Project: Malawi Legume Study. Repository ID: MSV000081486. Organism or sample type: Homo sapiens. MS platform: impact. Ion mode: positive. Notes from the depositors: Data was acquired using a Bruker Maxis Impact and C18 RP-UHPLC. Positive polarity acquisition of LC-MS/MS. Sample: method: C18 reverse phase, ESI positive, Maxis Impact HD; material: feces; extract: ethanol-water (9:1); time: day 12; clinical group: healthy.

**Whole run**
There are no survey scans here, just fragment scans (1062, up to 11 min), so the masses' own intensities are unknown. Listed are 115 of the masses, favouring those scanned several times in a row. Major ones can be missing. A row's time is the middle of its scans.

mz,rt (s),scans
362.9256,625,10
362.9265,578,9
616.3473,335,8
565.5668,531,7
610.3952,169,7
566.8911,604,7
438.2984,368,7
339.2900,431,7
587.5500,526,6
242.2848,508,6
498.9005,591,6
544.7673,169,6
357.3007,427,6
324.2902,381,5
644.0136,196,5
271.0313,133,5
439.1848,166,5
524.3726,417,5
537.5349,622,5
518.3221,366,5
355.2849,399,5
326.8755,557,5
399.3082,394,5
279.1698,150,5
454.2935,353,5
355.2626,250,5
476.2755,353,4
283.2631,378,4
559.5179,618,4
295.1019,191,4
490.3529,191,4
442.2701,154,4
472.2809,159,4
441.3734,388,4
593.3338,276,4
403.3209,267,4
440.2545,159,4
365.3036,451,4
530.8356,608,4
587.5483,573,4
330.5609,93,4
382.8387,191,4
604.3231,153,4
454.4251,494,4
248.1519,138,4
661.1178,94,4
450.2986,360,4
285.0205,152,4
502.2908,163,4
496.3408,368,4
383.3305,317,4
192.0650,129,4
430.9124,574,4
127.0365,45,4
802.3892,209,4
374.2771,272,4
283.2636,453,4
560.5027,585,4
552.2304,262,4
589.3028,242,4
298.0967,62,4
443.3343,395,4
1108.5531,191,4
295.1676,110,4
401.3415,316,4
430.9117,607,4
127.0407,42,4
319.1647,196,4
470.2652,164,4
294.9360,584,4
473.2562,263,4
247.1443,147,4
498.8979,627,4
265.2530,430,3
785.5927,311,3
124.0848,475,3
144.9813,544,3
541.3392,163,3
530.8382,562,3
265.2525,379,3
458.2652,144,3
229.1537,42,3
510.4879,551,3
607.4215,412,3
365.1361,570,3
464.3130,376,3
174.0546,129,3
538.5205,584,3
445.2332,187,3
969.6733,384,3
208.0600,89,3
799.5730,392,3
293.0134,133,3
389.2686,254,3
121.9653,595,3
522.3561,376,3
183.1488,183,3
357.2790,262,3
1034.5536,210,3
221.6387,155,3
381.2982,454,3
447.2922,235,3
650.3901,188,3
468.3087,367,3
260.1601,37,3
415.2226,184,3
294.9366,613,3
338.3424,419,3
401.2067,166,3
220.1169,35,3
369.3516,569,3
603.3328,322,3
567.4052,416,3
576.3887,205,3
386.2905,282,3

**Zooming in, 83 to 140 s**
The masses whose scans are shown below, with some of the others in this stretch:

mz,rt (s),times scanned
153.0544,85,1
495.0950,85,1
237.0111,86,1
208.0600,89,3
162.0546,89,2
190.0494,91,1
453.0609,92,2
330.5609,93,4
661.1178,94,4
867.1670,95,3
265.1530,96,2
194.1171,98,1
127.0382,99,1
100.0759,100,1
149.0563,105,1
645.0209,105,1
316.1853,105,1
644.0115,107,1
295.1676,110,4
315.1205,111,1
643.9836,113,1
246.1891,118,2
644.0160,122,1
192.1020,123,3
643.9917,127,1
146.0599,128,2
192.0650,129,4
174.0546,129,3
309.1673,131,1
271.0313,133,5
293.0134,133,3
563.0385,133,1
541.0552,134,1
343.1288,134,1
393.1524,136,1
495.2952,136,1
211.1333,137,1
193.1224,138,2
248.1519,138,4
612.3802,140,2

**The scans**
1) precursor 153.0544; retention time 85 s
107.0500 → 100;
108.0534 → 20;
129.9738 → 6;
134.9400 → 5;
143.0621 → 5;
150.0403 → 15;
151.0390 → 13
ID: C8H9O3+; most likely C8H8O3 as [M+H]+. No structure assigned. Estimated probability 0.86.
Candidates for C8H8O3 [M+H]+, with the chance of each: 0.30 2-Hydroxyphenylacetic acid, O=C(O)Cc1ccccc1O; 0.70 none of these
Assigned peaks: 107.0500 = C7H7O+ (CH2O2 lost)

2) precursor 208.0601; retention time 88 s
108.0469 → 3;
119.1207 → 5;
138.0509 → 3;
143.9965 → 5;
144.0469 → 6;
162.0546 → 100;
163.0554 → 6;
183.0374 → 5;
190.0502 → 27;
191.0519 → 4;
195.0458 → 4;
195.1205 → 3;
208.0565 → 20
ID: C10H10NO4+; most likely C10H9NO4 as [M+H]+. No structure assigned. A better scan would help confirm this. Estimated probability 0.92.
Candidates for C10H9NO4 [M+H]+, with the chance of each: 0.15 2-(6-hydroxy-2-oxo-1,3-dihydroindol-3-yl)acetic acid, O=C(O)CC1C(=O)Nc2cc(O)ccc21; 0.06 2-(5-hydroxy-2-oxo-1,3-dihydroindol-3-yl)acetic acid, O=C(O)CC1C(=O)Nc2ccc(O)cc21 (in silico); 0.79 none of these
Assigned peaks: 190.0502 = C10H8NO3+ (H2O lost); 162.0546 = C9H8NO2+ (CH2O2 lost)

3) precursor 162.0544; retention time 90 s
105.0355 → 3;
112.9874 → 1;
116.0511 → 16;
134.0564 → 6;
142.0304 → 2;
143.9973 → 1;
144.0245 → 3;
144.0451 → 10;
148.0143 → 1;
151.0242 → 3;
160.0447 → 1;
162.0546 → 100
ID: The ion is C9H8NO2+. A better scan would help confirm this.

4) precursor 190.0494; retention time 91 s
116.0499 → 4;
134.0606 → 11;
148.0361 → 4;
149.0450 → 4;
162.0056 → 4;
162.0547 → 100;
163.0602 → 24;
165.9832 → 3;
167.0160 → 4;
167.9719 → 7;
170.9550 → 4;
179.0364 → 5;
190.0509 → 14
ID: Appears at about the same time as scan 2, and together they fit one molecule, C10H9NO4, as [M+H]+ there and [M+H-H2O]+ here. The ion is then C10H8NO3+.
Candidates for C10H7NO3 [M+H]+, with the chance of each: 0.12 Kynurenic acid, O=C(O)c1cc(=O)c2ccccc2[nH]1; 0.88 none of these
Assigned peaks: 190.0509 = C10H8NO3+ precursor; 162.0547 = C9H8NO2+ (CO lost); 134.0606 = C8H8NO+ (C2O2 lost)

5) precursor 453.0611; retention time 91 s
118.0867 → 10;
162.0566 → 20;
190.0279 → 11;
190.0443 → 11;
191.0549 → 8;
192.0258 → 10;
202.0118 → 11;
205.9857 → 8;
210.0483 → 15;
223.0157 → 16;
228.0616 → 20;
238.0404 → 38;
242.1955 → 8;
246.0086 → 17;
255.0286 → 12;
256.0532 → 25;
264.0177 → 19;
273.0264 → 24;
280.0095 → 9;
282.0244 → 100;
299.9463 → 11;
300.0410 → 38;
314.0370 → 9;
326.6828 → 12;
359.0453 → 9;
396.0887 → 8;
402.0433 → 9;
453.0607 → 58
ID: Fragments with one fitting formula: 118.0867 C5H12NO2+.

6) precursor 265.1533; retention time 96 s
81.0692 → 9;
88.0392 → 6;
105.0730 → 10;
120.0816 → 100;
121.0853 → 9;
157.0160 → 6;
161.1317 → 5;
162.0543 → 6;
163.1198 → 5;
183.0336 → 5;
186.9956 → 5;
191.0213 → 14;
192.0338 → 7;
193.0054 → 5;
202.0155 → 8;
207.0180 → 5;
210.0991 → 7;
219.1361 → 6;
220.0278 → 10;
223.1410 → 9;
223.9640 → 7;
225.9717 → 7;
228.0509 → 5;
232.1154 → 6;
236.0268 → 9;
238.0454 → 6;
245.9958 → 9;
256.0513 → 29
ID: C14H21N2O3+; most likely C14H20N2O3 as [M+H]+. No structure assigned. A better scan would help confirm this. Estimated probability 0.76.
Candidates for C14H20N2O3 [M+H]+, with the chance of each: 0.17 Phenylalanylvaline, CC(C)C(NC(=O)C(N)Cc1ccccc1)C(=O)O; 0.83 none of these
Assigned peaks: 162.0543 = C9H8NO2+ (C5H13NO lost); 161.1317 = C12H17+ (C2H4N2O3 lost); 120.0816 = C8H10N+ (C6H11NO3 lost); 88.0392 = C3H6NO2+ (C11H15NO lost); 81.0692 = C6H9+ (C8H12N2O3 lost)

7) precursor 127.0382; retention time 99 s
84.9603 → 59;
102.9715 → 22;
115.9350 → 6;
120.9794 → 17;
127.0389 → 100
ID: Reads as inorganic or metal-containing ion. A better scan would help confirm this. Estimated probability 0.78.

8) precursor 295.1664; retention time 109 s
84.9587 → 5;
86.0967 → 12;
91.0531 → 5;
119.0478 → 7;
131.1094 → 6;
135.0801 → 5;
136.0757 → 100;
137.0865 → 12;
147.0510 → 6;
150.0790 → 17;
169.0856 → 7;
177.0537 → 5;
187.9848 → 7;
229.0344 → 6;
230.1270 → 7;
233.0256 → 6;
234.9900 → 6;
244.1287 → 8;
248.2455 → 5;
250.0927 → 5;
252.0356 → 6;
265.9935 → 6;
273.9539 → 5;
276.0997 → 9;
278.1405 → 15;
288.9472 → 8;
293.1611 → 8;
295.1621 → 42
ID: [M+H]+ of C15H22N2O4; a weak lead is H-Tyr-Leu-OH, CC(C)CC(NC(=O)C(N)Cc1ccc(O)cc1)C(=O)O or something close to it. Estimated probability 0.54.
Candidates for C15H22N2O4 [M+H]+, with the chance of each: 0.10 H-Tyr-Leu-OH, CC(C)CC(NC(=O)C(N)Cc1ccc(O)cc1)C(=O)O; 0.90 none of these
Assigned peaks: 295.1621 = C15H23N2O4+ precursor; 177.0537 = C10H9O3+ (C5H14N2O lost); 169.0856 = C9H13O3+ (C6H10N2O lost); 150.0790 = C8H10N2O+•; 136.0757 = C8H10NO+ (C7H13NO3 lost); 135.0801 = C9H11O+ (C6H12N2O3 lost); 86.0967 = C5H12N+

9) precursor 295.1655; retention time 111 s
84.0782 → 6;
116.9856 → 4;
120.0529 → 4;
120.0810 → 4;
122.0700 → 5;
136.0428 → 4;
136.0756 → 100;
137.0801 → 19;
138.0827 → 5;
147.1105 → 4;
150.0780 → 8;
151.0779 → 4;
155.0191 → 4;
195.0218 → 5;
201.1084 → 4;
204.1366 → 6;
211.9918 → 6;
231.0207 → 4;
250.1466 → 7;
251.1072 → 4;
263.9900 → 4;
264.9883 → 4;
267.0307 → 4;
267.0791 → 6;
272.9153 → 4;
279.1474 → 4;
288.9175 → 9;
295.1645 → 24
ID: [M+H]+ of C15H22N2O4; a weak lead is H-Tyr-Leu-OH, CC(C)CC(NC(=O)C(N)Cc1ccc(O)cc1)C(=O)O or something close to it. Estimated probability 0.56.
Assigned peaks: 295.1645 = C15H23N2O4+ precursor; 136.0756 = C8H10NO+ (C7H13NO3 lost); 120.0810 = C8H10N+ (C7H13NO4 lost)

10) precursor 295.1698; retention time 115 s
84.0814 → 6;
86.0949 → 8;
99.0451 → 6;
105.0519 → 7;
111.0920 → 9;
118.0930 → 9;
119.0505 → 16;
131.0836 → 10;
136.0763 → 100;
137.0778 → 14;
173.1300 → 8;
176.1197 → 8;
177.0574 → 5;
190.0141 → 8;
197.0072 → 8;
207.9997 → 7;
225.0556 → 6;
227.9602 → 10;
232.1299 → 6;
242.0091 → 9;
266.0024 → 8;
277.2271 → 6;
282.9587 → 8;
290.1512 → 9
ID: Fragments with one fitting formula: 111.0920 C6H11N2+, 84.0814 C5H10N+.

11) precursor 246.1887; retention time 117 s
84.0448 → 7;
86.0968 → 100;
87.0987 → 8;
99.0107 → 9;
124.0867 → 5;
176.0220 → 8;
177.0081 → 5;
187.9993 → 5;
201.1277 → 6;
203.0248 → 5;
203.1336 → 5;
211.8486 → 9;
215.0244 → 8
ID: Fragments with one fitting formula: 86.0968 C5H12N+. Possible markers: 86.0968 (leucine or isoleucine immonium). Tentative formulas, best first: C13H28NOS+, score 0.28.

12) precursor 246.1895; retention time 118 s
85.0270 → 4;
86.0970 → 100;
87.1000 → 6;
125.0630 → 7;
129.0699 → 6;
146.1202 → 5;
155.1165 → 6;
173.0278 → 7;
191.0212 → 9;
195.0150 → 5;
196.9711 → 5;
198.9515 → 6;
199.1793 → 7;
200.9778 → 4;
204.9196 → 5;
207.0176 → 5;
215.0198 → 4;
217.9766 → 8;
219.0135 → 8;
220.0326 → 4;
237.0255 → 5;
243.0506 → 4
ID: Fragments with one fitting formula: 86.0970 C5H12N+. Possible markers: 86.0970 (leucine or isoleucine immonium).

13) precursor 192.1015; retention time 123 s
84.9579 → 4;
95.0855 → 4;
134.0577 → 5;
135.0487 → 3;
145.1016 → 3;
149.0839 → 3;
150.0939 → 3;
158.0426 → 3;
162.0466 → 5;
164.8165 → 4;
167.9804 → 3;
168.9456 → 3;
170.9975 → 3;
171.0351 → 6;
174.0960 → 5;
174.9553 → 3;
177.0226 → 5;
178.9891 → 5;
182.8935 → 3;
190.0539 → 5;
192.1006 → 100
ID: The ion is C11H14NO2+. A better scan would help confirm this.

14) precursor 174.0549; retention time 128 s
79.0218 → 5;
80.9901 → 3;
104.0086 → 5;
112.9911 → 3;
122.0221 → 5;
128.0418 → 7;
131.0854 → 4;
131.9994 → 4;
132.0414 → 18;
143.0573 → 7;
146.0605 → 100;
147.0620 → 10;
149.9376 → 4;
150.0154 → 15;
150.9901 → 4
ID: C10H8NO2+; most likely C10H7NO2 as [M+H]+. No structure assigned. A better scan would help confirm this. Estimated probability 0.92.
Candidates for C10H7NO2 [M+H]+, with the chance of each: 0.44 2-quinolinecarboxylic acid, O=C(O)c1ccc2ccccc2n1; 0.56 none of these
Assigned peaks: 146.0605 = C9H8NO+ (CO lost)

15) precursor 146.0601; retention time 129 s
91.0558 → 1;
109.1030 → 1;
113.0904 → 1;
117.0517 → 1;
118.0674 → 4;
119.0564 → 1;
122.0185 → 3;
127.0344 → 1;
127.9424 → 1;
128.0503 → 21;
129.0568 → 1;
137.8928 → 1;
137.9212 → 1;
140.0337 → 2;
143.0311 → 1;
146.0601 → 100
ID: The ion is C9H8NO+. A better scan would help confirm this. Estimated probability 0.95.
Assigned peaks: 146.0601 = C9H8NO+ precursor; 128.0503 = C9H6N+ (H2O lost)

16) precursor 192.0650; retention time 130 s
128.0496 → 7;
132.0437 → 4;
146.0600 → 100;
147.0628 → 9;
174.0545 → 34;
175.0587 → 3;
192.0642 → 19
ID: Likely (2-oxo-2,3-dihydro-1H-indol-3-yl)acetic acid, O=C(O)CC1C(O)=Nc2ccccc21 (C10H9NO3, [M+H]+). Estimated probability 0.78. Class: Indoles and derivatives.
Candidates for C10H9NO3 [M+H]+, with the chance of each: 0.78 (2-oxo-2,3-dihydro-1H-indol-3-yl)acetic acid, O=C(O)CC1C(O)=Nc2ccccc21; 0.03 4-hydroxy-1,2-dihydroquinoline-2-carboxylic acid, O=C(O)C1C=C(O)c2ccccc2N1; 0.19 none of these
Assigned peaks: 192.0642 = C10H10NO3+ precursor; 174.0545 = C10H8NO2+ (H2O lost); 146.0600 = C9H8NO+ (CH2O2 lost); 128.0496 = C9H6N+ (CH2O2 + H2O lost)

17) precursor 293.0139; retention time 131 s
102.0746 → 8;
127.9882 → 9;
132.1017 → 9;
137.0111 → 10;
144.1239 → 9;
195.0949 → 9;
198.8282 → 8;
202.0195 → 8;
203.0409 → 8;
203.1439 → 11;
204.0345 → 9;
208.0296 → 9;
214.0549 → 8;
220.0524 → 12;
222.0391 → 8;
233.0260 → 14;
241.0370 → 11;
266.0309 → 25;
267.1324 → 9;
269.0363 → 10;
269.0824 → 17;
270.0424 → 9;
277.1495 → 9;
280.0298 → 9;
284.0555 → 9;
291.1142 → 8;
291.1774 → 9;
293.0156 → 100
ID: Unknown.

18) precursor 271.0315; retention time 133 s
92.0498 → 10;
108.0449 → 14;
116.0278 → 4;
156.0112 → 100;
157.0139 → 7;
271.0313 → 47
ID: [M+H]+, C9H10N4O2S2, N(c1nnc(C)s1)S(=O)(=O)c1ccc(N)cc1, sulfamethizole [level 2].
Assigned peaks: 271.0313 = C9H11N4O2S2+ precursor; 156.0112 = C6H6NO2S+ (*S(=O)(=O)c1ccc(N)cc1); 116.0278 = C3H6N3S+ (C6H5NO2S lost); 108.0449 = C6H6NO+ (C3H5N3OS2 lost); 92.0498 = C6H6N+ (*c1ccc(N)cc1)

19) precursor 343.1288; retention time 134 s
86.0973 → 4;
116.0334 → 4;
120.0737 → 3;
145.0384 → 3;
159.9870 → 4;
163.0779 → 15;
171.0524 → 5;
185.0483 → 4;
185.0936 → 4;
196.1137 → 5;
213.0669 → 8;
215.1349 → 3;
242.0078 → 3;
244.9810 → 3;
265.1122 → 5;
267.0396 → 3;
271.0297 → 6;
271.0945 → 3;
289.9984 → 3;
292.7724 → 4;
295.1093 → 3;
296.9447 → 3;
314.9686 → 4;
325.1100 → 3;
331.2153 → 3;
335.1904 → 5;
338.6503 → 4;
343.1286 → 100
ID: Ion formula probably C18H19N2O5+. A better scan would help confirm this.

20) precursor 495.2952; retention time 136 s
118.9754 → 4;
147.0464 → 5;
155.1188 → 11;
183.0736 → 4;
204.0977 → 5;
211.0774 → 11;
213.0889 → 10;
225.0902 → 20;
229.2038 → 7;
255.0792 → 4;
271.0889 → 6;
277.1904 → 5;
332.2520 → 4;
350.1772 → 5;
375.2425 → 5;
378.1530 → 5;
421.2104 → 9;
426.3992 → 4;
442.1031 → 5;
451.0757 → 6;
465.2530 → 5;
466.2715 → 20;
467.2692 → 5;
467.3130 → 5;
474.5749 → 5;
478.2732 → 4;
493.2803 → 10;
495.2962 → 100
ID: The ion is C28H39N4O4+. A better scan would help confirm this.

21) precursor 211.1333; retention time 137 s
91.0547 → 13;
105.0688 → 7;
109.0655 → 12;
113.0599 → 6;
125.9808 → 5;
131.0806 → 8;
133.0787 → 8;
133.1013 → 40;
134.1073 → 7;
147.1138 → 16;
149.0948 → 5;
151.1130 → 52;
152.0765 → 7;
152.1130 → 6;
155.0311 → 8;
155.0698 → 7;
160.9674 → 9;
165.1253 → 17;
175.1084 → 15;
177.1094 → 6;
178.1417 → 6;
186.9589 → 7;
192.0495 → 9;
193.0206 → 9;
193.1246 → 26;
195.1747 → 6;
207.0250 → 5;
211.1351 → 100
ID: Losses from the precursor: C4H8 to 155.0698, C2H4O2 to 151.1130. Fragments with one fitting formula: 133.1013 C10H13+, 113.0599 C6H9O2+, 109.0655 C7H9O+, 91.0547 C7H7+. Possible markers: 91.0547 (benzyl or tropylium).

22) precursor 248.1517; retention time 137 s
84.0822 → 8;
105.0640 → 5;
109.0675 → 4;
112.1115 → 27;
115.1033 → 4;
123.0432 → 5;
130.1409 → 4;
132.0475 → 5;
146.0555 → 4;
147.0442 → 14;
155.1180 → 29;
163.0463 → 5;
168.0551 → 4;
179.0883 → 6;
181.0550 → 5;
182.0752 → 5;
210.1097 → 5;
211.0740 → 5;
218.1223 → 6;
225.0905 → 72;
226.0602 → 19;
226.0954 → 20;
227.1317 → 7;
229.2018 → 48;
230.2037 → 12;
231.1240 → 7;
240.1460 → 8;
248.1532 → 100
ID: Fragments with one fitting formula: 155.1180 C8H15N2O+, 112.1115 C7H14N+.

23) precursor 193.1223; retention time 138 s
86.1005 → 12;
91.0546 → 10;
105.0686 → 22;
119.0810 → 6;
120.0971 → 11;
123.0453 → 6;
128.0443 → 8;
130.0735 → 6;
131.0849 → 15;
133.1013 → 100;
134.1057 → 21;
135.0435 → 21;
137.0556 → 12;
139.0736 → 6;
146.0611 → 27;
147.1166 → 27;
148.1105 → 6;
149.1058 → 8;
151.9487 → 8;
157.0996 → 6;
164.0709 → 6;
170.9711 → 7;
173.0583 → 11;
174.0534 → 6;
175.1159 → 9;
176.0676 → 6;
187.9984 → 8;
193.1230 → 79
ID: C12H17O2+; most likely C12H16O2 as [M+H]+. No structure assigned. Estimated probability 0.80.
Candidates for C12H16O2 [M+H]+, with the chance of each: 0.24 Dimethylbenzylcarbinyl acetate, CC(=O)OC(C)(C)Cc1ccccc1; 0.12 2-(8-tricyclo[5.2.1.02,6]dec-3-enyl)acetic acid, O=C(O)CC1CC2CC1C1CC=CC21; 0.07 1,3-dimethyltricyclo[4.3.1.03,7]decane-2,5-dione, CC12CCC3C(C1)C(=O)CC3(C)C2=O; 0.04 4-oxatetracyclo[6.3.1.16,10.01,5]tridecan-3-one, O=C1CC23CC4CC(CC(C4)C2O1)C3; 0.53 none of these
Assigned peaks: 193.1230 = C12H17O2+ precursor; 147.1166 = C11H15+ (CH2O2 lost); 135.0435 = C8H7O2+ (C4H10 lost); 133.1013 = C10H13+ (C2H4O2 lost); 131.0849 = C10H11+ (C2H6O2 lost); 91.0546 = C7H7+ (C5H10O2 lost)

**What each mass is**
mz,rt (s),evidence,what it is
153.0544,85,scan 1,probably C8H8O3 [M+H]+
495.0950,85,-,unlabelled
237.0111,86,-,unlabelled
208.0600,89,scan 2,probably C10H9NO4 [M+H]+
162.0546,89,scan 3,probably C9H8NO2+
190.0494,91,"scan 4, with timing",probably [M+H-H2O]+ of the molecule that gives 208.0600 (C10H9NO4)
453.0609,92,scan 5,unlabelled
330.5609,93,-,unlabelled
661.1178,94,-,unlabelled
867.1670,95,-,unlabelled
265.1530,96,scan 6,probably C14H20N2O3 [M+H]+
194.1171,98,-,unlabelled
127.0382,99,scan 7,probably an inorganic or metal-containing ion
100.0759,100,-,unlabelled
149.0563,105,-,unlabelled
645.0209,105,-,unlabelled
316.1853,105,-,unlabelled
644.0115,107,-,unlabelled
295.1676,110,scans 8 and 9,"tentatively H-Tyr-Leu-OH or an isomer, C15H22N2O4 [M+H]+"
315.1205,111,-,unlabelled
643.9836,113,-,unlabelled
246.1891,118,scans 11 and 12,unlabelled
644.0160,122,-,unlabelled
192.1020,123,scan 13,probably C11H14NO2+
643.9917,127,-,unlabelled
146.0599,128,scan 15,probably C9H8NO+
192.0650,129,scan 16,"likely (2-oxo-2,3-dihydro-1H-indol-3-yl)acetic acid, C10H9NO3 [M+H]+"
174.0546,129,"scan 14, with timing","probably [M+H-H2O]+ of the molecule that gives 192.0650 (likely (2-oxo-2,3-dihydro-1H-indol-3-yl)acetic acid)"
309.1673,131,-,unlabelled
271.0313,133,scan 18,"putatively sulfamethizole, C9H10N4O2S2 [M+H]+, often an added standard"
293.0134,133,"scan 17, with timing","probably [M+Na]+ of the molecule that gives 271.0313 (putatively sulfamethizole), often an added standard"
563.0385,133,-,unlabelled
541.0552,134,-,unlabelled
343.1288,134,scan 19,tentatively C18H19N2O5+
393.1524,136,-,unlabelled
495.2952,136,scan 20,probably C28H39N4O4+
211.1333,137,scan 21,unlabelled
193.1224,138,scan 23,probably C12H16O2 [M+H]+
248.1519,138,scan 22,unlabelled
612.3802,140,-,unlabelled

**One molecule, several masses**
- At 89 s, 2 masses probably come from one molecule, C10H9NO4: 208.0600 [M+H]+ and 190.0494 [M+H-H2O]+.
- At 129 s, 2 masses probably come from one molecule, likely (2-oxo-2,3-dihydro-1H-indol-3-yl)acetic acid (C10H9NO3): 192.0650 [M+H]+ and 174.0546 [M+H-H2O]+.
- At 133 s, 2 masses probably come from one molecule, putatively sulfamethizole (C9H10N4O2S2), often an added standard: 271.0313 [M+H]+ and 293.0134 [M+Na]+.